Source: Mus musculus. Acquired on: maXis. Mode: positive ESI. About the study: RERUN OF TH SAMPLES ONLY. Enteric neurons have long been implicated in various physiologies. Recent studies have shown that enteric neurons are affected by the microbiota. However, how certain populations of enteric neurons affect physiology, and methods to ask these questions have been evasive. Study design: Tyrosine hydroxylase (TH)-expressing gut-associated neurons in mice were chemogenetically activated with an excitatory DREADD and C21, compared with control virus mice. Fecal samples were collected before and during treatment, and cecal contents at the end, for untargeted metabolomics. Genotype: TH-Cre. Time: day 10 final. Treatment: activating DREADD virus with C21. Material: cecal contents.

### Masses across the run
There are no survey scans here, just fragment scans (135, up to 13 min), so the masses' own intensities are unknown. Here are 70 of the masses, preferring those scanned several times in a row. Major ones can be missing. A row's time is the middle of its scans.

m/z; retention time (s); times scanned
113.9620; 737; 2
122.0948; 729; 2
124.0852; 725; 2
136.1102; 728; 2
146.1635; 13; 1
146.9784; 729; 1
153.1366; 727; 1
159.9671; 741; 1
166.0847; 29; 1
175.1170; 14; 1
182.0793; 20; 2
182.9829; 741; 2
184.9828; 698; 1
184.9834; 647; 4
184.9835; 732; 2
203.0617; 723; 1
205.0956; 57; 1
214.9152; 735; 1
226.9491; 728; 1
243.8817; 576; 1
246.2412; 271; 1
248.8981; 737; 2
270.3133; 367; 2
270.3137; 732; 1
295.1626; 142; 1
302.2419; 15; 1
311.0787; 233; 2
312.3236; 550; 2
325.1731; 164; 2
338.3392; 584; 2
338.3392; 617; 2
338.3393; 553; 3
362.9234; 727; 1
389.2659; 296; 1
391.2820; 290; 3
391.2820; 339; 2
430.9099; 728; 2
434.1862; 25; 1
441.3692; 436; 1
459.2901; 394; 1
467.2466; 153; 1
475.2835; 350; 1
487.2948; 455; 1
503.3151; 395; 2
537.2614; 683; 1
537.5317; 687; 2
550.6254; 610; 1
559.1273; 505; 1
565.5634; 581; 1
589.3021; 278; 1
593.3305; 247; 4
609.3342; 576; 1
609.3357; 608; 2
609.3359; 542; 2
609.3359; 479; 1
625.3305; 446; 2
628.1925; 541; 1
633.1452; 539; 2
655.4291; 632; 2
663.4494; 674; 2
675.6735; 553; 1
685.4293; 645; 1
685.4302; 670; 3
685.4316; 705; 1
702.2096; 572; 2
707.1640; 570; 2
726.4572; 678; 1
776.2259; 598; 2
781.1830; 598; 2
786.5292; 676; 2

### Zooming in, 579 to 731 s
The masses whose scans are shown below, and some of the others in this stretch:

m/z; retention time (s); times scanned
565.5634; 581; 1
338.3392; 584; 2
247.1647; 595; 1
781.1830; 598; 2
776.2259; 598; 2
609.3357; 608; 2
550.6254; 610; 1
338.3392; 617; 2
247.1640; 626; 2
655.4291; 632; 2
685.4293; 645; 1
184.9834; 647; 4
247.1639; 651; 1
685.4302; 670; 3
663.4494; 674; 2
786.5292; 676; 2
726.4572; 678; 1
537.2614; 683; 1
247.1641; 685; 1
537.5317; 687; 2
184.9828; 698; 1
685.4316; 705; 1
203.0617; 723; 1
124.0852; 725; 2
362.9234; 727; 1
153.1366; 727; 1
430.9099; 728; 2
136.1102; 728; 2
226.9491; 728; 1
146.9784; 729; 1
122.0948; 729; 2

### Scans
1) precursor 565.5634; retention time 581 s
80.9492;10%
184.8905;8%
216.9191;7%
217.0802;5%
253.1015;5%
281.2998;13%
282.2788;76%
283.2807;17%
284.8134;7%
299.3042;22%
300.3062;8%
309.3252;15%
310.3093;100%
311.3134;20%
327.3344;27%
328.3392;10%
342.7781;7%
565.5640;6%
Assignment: Tentative composition C36H73N2O2+. The call may need more than this one scan.
Structure candidates for C36H72N2O2 [M+H]+, most likely first:
N-[2-(hexadecanoylamino)ethyl]octadecanamide, CCCCCCCCCCCCCCCCCC(=O)NCCNC(=O)CCCCCCCCCCCCCCC 11%
CCCCCCCCCCCCCCCC(=O)NCCN(CC)C(=O)CCCCCCCCCCCCCCC (in silico) 5%
not listed 84%

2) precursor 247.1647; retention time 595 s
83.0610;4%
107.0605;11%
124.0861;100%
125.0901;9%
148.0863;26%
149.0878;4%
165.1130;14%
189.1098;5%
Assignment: Tentative composition C12H19N6+.

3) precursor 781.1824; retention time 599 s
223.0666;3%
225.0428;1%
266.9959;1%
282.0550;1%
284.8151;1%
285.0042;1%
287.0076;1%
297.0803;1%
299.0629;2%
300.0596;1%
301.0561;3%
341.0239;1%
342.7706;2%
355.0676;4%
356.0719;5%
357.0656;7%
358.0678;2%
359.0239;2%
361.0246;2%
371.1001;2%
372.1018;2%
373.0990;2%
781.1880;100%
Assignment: Reads as siloxane background ion.

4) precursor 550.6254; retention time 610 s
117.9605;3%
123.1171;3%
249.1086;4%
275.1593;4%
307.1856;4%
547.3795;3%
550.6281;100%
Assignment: Tentative composition C38H80N+.

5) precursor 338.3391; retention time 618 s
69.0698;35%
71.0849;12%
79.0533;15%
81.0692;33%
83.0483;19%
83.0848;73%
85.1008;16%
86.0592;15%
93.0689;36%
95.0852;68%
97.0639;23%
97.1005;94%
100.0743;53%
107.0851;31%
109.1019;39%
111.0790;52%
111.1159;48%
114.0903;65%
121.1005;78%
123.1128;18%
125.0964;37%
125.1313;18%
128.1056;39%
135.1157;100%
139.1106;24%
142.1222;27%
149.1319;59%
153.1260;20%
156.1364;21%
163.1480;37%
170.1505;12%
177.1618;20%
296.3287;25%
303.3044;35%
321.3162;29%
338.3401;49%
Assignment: C22H44NO+; most likely C22H43NO as [M+H]+. No structure assigned. Class: Fatty Acyls.

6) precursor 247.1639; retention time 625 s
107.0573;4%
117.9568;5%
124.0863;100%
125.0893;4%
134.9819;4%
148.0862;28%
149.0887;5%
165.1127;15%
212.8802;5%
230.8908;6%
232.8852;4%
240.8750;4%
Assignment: Tentative composition C12H19N6+.

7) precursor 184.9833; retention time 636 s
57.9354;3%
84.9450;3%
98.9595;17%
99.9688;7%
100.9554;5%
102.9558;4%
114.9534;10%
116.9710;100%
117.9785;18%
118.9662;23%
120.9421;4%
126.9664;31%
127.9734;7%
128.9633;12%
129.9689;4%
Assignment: Reads as inorganic or metal-containing ion.

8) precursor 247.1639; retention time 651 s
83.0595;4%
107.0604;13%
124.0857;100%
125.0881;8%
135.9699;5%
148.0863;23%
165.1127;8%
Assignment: Tentative composition C12H19N6+.

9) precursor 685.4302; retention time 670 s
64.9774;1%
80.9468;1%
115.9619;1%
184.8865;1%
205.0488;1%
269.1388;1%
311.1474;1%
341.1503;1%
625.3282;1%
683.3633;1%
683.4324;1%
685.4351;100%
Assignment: The ion is C42H63NaO4P+. Another ion of the same compound would help confirm this.

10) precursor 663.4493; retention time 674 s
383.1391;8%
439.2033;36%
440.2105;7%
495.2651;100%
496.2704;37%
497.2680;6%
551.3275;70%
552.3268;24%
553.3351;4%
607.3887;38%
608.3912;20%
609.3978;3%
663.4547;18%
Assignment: [M+H]+ of Tris(2,4-di-tert-butylphenyl)phosphate (C42H63O4P); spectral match. CC(C)(C)c1ccc(OP(=O)(Oc2ccc(C(C)(C)C)cc2C(C)(C)C)Oc2ccc(C(C)(C)C)cc2C(C)(C)C)c(C(C)(C)C)c1. Compound class: Organic acids and derivatives / Organic phosphoric acids and derivatives.

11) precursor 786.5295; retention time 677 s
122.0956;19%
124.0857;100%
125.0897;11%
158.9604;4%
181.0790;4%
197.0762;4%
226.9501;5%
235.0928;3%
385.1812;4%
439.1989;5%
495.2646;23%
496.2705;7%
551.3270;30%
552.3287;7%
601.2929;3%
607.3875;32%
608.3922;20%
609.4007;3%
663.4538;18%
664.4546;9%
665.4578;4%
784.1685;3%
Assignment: Low-mass fragments fit 124.0857 C6H10N3+, 122.0956 C8H12N+.

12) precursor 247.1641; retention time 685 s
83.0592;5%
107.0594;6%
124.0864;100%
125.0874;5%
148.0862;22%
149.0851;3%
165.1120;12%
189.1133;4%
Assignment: Tentative composition C12H19N6+.

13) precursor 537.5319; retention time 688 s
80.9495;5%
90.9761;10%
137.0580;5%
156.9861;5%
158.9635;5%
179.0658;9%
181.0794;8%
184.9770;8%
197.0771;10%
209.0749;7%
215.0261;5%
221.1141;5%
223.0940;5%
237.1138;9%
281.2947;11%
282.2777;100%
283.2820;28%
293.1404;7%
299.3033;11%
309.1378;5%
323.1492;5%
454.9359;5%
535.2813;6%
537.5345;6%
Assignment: Tentatively N-[2-(hexadecanoylamino)ethyl]hexadecanamide, CCCCCCCCCCCCCCCC(=O)NCCNC(=O)CCCCCCCCCCCCCCC or a related isomer (C34H68N2O2, [M+H]+). Class: Fatty Acyls.

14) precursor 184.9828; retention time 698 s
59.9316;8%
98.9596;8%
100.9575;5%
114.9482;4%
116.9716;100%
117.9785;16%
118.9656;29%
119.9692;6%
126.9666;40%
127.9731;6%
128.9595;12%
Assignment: Reads as inorganic or metal-containing ion.

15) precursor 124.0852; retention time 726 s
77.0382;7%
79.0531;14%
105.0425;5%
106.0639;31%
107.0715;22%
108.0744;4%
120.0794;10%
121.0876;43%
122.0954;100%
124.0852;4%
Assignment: Tentative composition C6H10N3+. A better scan would help confirm this. Some main peaks are unassigned, so the spectrum may be mixed.

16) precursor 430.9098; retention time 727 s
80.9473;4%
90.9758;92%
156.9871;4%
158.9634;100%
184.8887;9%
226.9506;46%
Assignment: Reads as salt cluster ion.

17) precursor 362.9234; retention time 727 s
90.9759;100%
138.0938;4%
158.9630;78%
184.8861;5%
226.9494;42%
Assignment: Reads as salt cluster ion.

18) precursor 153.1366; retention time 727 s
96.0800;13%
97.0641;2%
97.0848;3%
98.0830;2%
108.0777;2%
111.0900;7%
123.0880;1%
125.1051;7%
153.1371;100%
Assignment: Tentative composition C9H17N2+. A better scan would help confirm this.

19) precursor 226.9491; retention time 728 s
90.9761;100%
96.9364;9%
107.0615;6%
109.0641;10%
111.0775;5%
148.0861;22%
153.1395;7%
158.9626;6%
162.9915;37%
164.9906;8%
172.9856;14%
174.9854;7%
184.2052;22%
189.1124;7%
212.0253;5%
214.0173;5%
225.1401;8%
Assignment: Reads as salt cluster ion.

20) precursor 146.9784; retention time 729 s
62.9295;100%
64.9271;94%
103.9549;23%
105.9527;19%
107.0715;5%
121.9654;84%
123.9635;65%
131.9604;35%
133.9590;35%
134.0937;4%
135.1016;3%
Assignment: Reads as inorganic or metal-containing ion.

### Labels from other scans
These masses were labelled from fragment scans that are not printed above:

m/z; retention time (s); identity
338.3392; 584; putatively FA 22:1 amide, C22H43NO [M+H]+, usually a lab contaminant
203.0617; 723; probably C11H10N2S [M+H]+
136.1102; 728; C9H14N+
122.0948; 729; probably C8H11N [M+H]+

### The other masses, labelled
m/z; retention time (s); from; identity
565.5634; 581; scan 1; tentatively C36H73N2O2+
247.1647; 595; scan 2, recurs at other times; tentatively C12H19N6+ (perhaps background, or a peak's tail)
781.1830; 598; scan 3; probably a siloxane background ion
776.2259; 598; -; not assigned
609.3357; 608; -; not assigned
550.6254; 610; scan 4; tentatively C38H80N+
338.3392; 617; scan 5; probably C22H43NO [M+H]+
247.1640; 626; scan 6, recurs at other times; tentatively C12H19N6+ (perhaps background, or a peak's tail)
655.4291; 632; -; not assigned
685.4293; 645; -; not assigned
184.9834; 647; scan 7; probably an inorganic or metal-containing ion
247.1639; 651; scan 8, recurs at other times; tentatively C12H19N6+ (perhaps background, or a peak's tail)
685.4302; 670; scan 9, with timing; probably [M+Na]+ of the molecule that gives 663.4494 (putatively Tris(2,4-di-tert-butylphenyl)phosphate), usually a lab contaminant
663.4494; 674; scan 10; putatively Tris(2,4-di-tert-butylphenyl)phosphate, C42H63O4P [M+H]+, usually a lab contaminant
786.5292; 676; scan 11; not assigned
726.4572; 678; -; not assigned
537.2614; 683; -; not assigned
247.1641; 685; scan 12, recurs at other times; tentatively C12H19N6+ (perhaps background, or a peak's tail)
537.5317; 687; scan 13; tentatively N-[2-(hexadecanoylamino)ethyl]hexadecanamide or an isomer, C34H68N2O2 [M+H]+, usually a lab contaminant
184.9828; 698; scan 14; probably an inorganic or metal-containing ion
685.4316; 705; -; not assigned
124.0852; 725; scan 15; tentatively C6H10N3+ (the spectrum may be mixed)
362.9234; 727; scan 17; probably a salt cluster ion
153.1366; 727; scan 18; tentatively C9H17N2+
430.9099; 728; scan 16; probably a salt cluster ion
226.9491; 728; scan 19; probably a salt cluster ion
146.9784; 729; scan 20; probably an inorganic or metal-containing ion

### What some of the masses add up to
- At 674 s, 2 masses probably come from one molecule, putatively Tris(2,4-di-tert-butylphenyl)phosphate (C42H63O4P), usually a lab contaminant: 663.4494 [M+H]+ and 685.4302 [M+Na]+.